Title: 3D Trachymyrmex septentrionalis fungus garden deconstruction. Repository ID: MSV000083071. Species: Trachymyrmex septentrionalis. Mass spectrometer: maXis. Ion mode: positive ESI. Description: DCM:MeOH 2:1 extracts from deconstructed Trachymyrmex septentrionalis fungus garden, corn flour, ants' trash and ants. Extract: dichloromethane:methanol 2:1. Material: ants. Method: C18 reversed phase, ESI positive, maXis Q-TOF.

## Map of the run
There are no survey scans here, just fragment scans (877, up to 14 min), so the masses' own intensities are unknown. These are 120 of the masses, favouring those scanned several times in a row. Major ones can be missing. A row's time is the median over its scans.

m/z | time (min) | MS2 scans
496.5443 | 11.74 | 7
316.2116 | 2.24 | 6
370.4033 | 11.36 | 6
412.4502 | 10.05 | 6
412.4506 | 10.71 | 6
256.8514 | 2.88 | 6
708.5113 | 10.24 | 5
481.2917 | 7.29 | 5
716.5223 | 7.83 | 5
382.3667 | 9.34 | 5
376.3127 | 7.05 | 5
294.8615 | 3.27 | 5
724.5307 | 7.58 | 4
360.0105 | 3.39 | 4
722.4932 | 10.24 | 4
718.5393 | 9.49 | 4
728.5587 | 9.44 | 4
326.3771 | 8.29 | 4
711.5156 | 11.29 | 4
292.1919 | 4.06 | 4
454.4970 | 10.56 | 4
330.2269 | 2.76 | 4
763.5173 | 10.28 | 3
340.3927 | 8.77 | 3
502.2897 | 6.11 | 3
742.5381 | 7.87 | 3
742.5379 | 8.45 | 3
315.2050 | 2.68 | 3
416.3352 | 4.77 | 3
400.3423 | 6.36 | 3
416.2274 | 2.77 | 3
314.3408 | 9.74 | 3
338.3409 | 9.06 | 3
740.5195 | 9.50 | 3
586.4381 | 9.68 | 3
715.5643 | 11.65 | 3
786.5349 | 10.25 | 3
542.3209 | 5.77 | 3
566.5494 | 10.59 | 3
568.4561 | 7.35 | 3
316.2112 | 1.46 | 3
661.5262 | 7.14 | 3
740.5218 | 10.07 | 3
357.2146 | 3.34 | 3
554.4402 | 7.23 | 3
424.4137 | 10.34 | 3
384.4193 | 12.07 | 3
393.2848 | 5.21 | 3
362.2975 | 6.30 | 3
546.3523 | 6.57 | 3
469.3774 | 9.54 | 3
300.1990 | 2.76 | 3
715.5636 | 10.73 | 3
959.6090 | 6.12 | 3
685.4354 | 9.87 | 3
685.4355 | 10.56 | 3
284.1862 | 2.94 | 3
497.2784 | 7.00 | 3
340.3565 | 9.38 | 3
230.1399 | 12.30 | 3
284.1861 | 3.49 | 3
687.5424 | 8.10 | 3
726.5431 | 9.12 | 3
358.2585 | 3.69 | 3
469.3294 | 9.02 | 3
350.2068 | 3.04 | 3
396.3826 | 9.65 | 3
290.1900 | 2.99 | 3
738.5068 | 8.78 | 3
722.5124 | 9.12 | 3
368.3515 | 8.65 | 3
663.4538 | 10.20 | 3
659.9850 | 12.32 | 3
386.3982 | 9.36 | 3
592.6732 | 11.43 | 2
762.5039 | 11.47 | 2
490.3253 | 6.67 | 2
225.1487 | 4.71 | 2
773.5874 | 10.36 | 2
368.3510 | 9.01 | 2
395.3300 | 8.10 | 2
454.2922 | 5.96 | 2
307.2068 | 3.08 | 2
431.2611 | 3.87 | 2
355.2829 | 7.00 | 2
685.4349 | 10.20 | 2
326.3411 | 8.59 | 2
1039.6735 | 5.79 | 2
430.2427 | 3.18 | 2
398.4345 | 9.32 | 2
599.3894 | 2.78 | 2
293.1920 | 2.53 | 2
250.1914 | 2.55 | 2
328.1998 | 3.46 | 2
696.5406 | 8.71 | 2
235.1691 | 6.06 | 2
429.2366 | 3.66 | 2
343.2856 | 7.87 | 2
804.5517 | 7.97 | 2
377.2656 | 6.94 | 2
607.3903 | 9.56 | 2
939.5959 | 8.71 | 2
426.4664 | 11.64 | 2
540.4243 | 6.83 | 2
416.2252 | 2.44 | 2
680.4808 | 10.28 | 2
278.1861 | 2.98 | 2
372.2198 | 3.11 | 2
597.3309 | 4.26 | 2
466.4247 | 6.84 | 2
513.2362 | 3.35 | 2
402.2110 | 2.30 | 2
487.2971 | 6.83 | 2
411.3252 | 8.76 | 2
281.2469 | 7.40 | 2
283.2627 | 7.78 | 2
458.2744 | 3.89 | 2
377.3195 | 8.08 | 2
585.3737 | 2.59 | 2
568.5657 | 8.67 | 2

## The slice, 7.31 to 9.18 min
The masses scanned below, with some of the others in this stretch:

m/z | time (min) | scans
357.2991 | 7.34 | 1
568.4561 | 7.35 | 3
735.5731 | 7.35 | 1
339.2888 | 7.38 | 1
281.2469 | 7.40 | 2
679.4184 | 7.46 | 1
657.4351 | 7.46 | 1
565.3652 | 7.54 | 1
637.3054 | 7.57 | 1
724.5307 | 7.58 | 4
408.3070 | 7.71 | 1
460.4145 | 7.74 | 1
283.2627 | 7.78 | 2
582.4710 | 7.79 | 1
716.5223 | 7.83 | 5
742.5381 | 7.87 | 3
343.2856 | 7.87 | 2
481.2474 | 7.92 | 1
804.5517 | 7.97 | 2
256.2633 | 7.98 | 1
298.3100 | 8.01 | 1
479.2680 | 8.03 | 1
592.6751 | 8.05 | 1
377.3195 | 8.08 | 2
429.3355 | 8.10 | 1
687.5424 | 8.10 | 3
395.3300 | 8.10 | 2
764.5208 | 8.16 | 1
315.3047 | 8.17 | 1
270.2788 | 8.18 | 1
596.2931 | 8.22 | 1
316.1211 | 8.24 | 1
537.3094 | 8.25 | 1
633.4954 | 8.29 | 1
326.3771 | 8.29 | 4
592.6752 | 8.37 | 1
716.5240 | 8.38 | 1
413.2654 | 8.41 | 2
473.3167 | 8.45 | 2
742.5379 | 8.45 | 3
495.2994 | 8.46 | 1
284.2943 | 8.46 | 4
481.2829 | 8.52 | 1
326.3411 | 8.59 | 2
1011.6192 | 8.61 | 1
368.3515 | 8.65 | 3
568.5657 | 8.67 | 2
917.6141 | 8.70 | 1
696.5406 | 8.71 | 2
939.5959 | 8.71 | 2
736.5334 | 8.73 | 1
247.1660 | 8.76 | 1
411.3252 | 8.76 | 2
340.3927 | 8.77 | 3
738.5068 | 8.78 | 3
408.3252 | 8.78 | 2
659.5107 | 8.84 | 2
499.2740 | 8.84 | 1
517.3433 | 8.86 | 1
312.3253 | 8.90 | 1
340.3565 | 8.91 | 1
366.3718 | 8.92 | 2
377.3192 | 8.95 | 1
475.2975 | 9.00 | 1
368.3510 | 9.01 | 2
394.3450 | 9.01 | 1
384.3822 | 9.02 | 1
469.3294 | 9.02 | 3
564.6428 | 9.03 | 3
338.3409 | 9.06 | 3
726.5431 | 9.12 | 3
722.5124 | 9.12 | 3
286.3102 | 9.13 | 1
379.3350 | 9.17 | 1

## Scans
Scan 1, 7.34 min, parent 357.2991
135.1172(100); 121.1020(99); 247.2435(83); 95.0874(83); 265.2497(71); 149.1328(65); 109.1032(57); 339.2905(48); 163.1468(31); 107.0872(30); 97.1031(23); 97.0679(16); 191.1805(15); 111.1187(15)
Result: Ion formula probably C21H41O4+. This ion alone may not settle the call. Confidence 0.70.
Peak assignments:
339.2905: C21H39O3+ (H2O lost)
247.2435: C18H31+
191.1805: C14H23+
149.1328: C11H17+
135.1172: C10H15+
121.1020: C9H13+

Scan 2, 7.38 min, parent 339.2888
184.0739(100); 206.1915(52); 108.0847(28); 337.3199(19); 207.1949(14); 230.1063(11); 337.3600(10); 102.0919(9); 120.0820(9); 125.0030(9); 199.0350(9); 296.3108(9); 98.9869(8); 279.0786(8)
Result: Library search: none. No confident formula. Low-mass fragments fit 102.0919 C5H12NO+.

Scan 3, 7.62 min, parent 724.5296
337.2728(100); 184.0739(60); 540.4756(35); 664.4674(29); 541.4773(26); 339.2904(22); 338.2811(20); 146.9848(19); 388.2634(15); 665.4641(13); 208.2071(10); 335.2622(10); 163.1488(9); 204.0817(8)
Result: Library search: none. No confident formula. Low-mass fragments fit 163.1488 C12H19+.

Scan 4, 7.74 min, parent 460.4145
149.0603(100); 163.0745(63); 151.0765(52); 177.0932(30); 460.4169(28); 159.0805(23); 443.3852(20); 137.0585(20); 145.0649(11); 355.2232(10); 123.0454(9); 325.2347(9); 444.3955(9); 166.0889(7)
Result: Ion formula probably C30H54NO2+. Confidence 0.83.
Peak assignments:
460.4169: C30H54NO2+ precursor
159.0805: C11H11O+
151.0765: C9H11O2+
149.0603: C9H9O2+
145.0649: C10H9O+

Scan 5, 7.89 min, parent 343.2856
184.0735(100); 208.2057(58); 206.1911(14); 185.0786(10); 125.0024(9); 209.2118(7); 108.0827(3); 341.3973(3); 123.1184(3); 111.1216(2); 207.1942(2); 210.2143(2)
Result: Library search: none. Formula candidates: C21H35N4+ 0.08.

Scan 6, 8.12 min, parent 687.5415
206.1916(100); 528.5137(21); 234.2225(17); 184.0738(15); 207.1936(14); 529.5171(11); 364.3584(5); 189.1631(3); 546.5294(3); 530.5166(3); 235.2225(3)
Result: Likely the lipid PE-Cer 36:2;O2 (C38H75N2O6P, [M+H]+). Confidence 0.82.
Peak assignments:
528.5137: C36H66NO+
364.3584: C24H46NO+
234.2225: C16H28N+
206.1916: C14H24N+
184.0738: C5H15NO4P+

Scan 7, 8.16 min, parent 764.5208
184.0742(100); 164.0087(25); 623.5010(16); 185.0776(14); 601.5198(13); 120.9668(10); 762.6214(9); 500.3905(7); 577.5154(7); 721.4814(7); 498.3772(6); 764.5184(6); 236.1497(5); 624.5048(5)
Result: Ion formula probably C41H76NNaO8P+. Confidence 0.58. Likely class: Glycerophospholipids.
Peak assignments:
764.5184: C41H76NNaO8P+ precursor
721.4814: C39H71NaO8P+ (C2H5N lost)
623.5010: C39H68NaO4+ (C2H8NO4P lost)
577.5154: C35H70NaO4+ (C6H6NO4P lost)
236.1497: C10H22NO5+
164.0087: C2H8NNaO4P+

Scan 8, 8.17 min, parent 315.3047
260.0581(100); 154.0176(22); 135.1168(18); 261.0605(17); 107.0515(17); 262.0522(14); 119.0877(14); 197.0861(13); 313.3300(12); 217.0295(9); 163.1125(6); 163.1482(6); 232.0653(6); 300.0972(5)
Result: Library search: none. No confident formula. Low-mass fragments fit 163.1482 C12H19+, 135.1168 C10H15+.

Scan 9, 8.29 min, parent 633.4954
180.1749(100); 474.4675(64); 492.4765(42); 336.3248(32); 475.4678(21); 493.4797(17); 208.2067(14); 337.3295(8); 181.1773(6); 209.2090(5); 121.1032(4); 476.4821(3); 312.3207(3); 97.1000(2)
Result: Likely the lipid PE-Cer 32:1;O2 (C34H69N2O6P, [M+H]+). Confidence 0.75.
Peak assignments:
492.4765: C32H62NO2+ (C2H8NO4P lost)
474.4675: C32H60NO+
336.3248: C22H42NO+
208.2067: C14H26N+
180.1749: C12H22N+

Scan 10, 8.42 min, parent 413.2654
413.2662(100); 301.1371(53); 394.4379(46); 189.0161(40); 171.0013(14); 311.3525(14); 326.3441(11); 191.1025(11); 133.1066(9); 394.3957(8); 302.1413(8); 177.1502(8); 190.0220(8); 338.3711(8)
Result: The ion is C24H38NaO4+.

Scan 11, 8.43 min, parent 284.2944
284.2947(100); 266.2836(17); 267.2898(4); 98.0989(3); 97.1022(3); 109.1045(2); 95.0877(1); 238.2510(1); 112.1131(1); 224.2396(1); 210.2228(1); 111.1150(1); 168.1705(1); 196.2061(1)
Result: Ion C18H38NO+, likely [M+H]+ of C18H37NO; structure open. A better scan would help confirm this. Confidence 0.86.
Peak assignments:
284.2947: C18H38NO+ precursor
266.2836: C18H36N+ (H2O lost)
210.2228: C14H28N+ (C4H10O lost)
112.1131: C7H14N+ (C11H24O lost)
97.1022: C7H13+ (C11H25NO lost)

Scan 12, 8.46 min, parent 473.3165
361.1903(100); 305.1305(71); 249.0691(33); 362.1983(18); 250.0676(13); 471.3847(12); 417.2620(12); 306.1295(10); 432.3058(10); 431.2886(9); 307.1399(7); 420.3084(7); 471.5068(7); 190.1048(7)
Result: The ion is C29H46O3P+. A better scan would help confirm this.

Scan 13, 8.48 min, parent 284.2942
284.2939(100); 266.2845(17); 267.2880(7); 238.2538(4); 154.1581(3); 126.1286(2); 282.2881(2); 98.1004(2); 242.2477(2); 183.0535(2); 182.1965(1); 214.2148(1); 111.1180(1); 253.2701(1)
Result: Ion C18H38NO+, likely [M+H]+ of C18H37NO; structure open. Confidence 0.90.
Peak assignments:
266.2845: C18H36N+ (H2O lost)
242.2477: C15H32NO+ (C3H6 lost)
238.2538: C16H32N+ (C2H6O lost)
126.1286: C8H16N+ (C10H22O lost)

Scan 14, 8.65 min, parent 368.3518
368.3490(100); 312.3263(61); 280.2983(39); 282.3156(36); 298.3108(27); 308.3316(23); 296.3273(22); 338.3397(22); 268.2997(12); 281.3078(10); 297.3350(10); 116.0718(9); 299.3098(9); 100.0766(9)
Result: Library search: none. No confident formula. Losses from the precursor: C2H4O2 to 308.3316. Low-mass fragments fit 100.0766 C5H10NO+.

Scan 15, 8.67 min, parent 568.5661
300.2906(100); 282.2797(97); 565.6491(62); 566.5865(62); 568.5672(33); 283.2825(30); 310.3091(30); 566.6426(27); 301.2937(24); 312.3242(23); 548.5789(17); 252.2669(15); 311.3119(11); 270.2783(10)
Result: Ion C36H74NO3+, likely [M+H]+ of C36H73NO3; structure open.

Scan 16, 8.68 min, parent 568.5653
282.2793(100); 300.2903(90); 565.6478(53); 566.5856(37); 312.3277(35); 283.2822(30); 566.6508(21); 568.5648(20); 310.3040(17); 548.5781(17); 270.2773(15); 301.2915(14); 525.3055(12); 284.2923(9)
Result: Ion C36H74NO3+, likely [M+H]+ of C36H73NO3; structure open. Confidence 0.85.
Peak assignments:
568.5648: C36H74NO3+ precursor
312.3277: C20H42NO+
300.2903: C18H38NO2+
282.2793: C18H36NO+

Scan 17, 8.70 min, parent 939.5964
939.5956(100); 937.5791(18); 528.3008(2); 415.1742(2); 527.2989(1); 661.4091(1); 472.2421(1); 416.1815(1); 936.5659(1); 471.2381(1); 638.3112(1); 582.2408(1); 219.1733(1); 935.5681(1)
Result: Ion formula probably C56H84NaO10+. This ion alone may not settle the call.

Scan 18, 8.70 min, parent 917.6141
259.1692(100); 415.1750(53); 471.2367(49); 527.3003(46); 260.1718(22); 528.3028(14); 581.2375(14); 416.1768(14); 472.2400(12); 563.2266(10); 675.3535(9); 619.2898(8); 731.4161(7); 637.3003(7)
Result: [M+H]+ of C56H84O10, probably CC(C)(C)c1cc(CCC(=O)OCC(CO)(COC(=O)CCc2cc(C(C)(C)C)c(O)c(C(C)(C)C)c2)COC(=O)CCc2cc(C(C)(C)C)c(O)c(C(C)(C)C)c2)cc(C(C)(C)C)c1O. Confidence 0.73.
Ranked candidates for C56H84O10 [M+H]+:
CC(C)(C)c1cc(CCC(=O)OCC(CO)(COC(=O)CCc2cc(C(C)(C)C)c(O)c(C(C)(C)C)c2)COC(=O)CCc2cc(C(C)(C)C)c(O)c(C(C)(C)C)c2)cc(C(C)(C)C)c1O, p=73%
other, p=27%
Peak assignments:
731.4161: C44H59O9+ (C12H26O lost)
675.3535: C40H51O9+
637.3003: C36H45O10+
619.2898: C36H43O9+
581.2375: C32H37O10+
563.2266: C32H35O9+
527.3003: C31H43O7+
471.2367: C27H35O7+
415.1750: C23H27O7+
259.1692: C17H23O2+

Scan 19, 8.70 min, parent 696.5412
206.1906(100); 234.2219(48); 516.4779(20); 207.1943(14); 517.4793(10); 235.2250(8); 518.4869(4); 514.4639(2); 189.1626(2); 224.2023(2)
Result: A weak lead: HexCer 34:3;O2, C40H73NO8, [M+H]+. Confidence 0.60.
Peak assignments:
516.4779: C34H62NO2+ (C6H12O6 lost)
234.2219: C16H28N+
206.1906: C14H24N+

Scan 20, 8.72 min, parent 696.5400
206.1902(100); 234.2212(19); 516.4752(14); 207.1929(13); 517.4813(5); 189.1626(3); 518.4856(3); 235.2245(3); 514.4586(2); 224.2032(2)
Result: A weak lead: HexCer 34:3;O2, C40H73NO8, [M+H]+. Confidence 0.60.
Peak assignments:
234.2212: C16H28N+
206.1902: C14H24N+

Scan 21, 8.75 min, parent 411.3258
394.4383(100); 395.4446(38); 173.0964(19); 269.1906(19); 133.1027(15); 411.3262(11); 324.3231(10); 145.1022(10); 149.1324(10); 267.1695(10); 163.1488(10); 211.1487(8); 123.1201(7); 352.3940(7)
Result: Ion formula probably C28H43O2+. This ion alone may not settle the call. Much of the strong signal is not assigned to this ion.

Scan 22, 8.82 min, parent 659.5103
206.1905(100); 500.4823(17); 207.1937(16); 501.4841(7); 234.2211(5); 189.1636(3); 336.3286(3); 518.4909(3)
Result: Likely the lipid PE-Cer 34:2;O2 (C36H71N2O6P, [M+H]+). Confidence 0.78.
Peak assignments:
500.4823: C34H62NO+
234.2211: C16H28N+
206.1905: C14H24N+

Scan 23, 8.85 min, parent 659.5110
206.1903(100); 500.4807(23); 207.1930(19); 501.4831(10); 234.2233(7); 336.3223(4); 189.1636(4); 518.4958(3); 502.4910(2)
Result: Likely the lipid PE-Cer 34:2;O2 (C36H71N2O6P, [M+H]+). Confidence 0.77.
Peak assignments:
206.1903: C14H24N+
189.1636: C14H21+

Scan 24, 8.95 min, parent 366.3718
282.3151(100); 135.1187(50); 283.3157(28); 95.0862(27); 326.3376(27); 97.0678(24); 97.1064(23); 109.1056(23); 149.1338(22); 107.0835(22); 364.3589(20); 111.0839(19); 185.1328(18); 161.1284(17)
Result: Ion formula probably C24H48NO+. Much of the strong signal is not assigned to this ion.

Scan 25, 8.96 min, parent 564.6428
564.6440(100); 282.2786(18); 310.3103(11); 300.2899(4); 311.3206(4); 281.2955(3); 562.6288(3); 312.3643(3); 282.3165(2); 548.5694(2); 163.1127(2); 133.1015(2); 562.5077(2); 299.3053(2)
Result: Ion formula probably C39H82N+. A better scan would help confirm this.

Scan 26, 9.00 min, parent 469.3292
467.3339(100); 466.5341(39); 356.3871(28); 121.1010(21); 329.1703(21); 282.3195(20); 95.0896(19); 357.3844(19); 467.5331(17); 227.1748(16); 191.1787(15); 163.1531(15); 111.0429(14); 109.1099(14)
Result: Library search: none. No confident formula. Low-mass fragments fit 121.1010 C9H13+.

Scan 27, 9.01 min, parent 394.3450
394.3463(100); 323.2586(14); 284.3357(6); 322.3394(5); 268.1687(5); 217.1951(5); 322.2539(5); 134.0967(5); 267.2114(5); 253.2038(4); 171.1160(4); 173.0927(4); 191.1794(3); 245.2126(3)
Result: The ion is C28H44N+. A better scan would help confirm this.

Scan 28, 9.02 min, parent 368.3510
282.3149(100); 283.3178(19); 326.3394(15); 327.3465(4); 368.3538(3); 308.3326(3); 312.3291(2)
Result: The ion is C23H46NO2+. A better scan would help confirm this. Confidence 0.96.
Peak assignments:
368.3538: C23H46NO2+ precursor
282.3149: C19H40N+ (C4H6O2 lost)

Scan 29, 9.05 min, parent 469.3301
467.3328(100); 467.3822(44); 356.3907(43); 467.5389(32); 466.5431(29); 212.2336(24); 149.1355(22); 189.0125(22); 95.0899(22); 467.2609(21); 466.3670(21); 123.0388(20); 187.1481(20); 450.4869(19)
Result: Ion formula probably C30H45O4+. A better scan would help confirm this.

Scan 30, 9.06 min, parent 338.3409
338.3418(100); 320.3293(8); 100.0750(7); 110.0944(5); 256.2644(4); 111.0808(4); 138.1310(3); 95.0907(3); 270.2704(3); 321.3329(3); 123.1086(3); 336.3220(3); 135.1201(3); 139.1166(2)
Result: The ion is C22H44NO+. A better scan would help confirm this.

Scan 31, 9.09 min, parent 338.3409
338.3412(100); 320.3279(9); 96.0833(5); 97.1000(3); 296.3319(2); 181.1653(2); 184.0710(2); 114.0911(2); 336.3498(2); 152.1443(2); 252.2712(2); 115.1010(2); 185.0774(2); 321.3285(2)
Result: Ion formula probably C22H44NO+.

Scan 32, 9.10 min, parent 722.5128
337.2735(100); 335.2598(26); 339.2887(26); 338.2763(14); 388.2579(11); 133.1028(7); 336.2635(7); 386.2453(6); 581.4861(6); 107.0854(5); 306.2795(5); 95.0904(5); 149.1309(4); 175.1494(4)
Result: Ion formula probably C41H73NO7P+. Confidence 0.74. Likely class: Glycerophospholipids.
Peak assignments:
386.2453: C20H37NO4P+
339.2887: C21H39O3+
337.2735: C21H37O3+
335.2598: C21H35O3+
306.2795: C20H36NO+
107.0854: C8H11+

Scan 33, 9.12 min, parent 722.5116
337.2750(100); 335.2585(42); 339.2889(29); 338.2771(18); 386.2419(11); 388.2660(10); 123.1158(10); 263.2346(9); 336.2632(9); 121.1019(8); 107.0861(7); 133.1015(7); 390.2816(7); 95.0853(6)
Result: Ion formula probably C41H73NO7P+. Confidence 0.72. Likely class: Glycerophospholipids. A better scan would help confirm this.
Peak assignments:
390.2816: C27H36NO+
339.2889: C21H39O3+
337.2750: C21H37O3+
335.2585: C21H35O3+
133.1015: C10H13+
121.1019: C9H13+
107.0861: C8H11+
95.0853: C7H11+

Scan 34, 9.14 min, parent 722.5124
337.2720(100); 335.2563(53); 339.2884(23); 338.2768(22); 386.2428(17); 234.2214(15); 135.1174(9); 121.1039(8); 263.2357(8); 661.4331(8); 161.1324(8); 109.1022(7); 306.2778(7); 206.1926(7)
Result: Ion formula probably C41H73NO7P+. A better scan would help confirm this.

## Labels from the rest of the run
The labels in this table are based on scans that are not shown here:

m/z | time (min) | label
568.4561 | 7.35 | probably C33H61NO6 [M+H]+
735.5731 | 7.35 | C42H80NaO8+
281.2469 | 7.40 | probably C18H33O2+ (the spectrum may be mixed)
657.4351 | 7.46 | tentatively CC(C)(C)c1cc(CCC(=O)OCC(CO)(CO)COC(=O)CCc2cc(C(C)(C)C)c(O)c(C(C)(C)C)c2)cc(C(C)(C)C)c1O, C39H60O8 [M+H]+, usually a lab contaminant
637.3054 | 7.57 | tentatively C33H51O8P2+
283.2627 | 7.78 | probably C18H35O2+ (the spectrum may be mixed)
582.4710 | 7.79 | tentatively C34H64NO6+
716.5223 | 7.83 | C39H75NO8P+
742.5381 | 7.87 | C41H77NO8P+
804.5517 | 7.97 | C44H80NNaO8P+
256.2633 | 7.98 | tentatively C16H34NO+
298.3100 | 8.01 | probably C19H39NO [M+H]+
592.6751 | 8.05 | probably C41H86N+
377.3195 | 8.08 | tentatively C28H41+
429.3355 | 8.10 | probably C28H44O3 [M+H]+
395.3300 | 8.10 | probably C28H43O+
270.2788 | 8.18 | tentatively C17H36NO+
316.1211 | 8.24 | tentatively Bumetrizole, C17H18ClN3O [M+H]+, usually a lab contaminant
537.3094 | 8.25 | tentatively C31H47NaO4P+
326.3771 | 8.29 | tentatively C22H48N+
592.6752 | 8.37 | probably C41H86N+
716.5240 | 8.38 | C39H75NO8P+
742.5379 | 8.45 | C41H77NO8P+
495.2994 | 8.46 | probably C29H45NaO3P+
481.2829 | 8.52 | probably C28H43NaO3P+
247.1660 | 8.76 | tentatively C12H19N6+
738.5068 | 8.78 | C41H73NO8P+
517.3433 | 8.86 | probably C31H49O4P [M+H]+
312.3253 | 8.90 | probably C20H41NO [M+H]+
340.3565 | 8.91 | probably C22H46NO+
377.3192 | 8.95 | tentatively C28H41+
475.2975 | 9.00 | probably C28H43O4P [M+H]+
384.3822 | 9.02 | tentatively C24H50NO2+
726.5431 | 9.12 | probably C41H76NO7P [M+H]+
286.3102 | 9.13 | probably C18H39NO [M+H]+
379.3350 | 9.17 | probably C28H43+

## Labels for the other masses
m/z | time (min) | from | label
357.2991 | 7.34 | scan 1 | tentatively C21H41O4+
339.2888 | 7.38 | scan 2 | unlabelled
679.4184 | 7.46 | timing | probably [M+Na]+ of the molecule that gives 657.4351 (C39H60O8), usually a lab contaminant
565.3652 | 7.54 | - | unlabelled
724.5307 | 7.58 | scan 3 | unlabelled
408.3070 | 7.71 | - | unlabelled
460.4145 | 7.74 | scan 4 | tentatively C30H54NO2+
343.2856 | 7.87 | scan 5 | unlabelled
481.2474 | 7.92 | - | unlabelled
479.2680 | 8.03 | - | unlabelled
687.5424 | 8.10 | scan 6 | likely PE-Cer 36:2;O2, C38H75N2O6P [M+H]+
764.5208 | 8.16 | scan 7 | tentatively C41H76NNaO8P+
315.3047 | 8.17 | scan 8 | unlabelled
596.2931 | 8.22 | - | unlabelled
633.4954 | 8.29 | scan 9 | likely PE-Cer 32:1;O2, C34H69N2O6P [M+H]+
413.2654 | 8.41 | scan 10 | probably C24H38NaO4+
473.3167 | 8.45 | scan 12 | probably C29H46O3P+
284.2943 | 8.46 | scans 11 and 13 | probably C18H37NO [M+H]+
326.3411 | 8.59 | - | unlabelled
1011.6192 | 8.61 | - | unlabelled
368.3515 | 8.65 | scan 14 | unlabelled
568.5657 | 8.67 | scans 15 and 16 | probably C36H73NO3 [M+H]+
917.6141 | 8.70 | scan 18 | likely CC(C)(C)c1cc(CCC(=O)OCC(CO)(COC(=O)CCc2cc(C(C)(C)C)c(O)c(C(C)(C)C)c2)COC(=O)CCc2cc(C(C)(C)C)c(O)c(C(C)(C)C)c2)cc(C(C)(C)C)c1O, C56H84O10 [M+H]+, usually a lab contaminant
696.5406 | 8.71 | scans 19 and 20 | tentatively HexCer 34:3;O2, C40H73NO8 [M+H]+
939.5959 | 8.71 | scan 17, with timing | probably [M+Na]+ of the molecule that gives 917.6141 (C56H84O10), usually a lab contaminant
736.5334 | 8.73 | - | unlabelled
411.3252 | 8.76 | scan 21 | tentatively C28H43O2+ (the spectrum may be mixed)
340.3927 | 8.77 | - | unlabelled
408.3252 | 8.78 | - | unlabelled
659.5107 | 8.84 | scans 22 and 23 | likely PE-Cer 34:2;O2, C36H71N2O6P [M+H]+
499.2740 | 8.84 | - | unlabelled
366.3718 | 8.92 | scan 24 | tentatively C24H48NO+ (the spectrum may be mixed)
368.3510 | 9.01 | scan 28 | probably C23H46NO2+
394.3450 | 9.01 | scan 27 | probably C28H44N+
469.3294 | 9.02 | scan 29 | tentatively C30H45O4+
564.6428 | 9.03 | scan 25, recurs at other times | tentatively C39H82N+ (perhaps background, or a peak's tail)
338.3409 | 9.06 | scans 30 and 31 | probably C22H44NO+
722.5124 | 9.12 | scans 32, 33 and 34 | tentatively C41H73NO7P+

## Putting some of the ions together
- At 7.46 min, 2 masses probably come from one molecule, tentatively CC(C)(C)c1cc(CCC(=O)OCC(CO)(CO)COC(=O)CCc2cc(C(C)(C)C)c(O)c(C(C)(C)C)c2)cc(C(C)(C)C)c1O (C39H60O8), usually a lab contaminant: 657.4351 [M+H]+ and 679.4184 [M+Na]+.
- At 8.70 min, 2 masses probably come from one molecule, likely CC(C)(C)c1cc(CCC(=O)OCC(CO)(COC(=O)CCc2cc(C(C)(C)C)c(O)c(C(C)(C)C)c2)COC(=O)CCc2cc(C(C)(C)C)c(O)c(C(C)(C)C)c2)cc(C(C)(C)C)c1O (C56H84O10), usually a lab contaminant: 917.6141 [M+H]+ and 939.5959 [M+Na]+.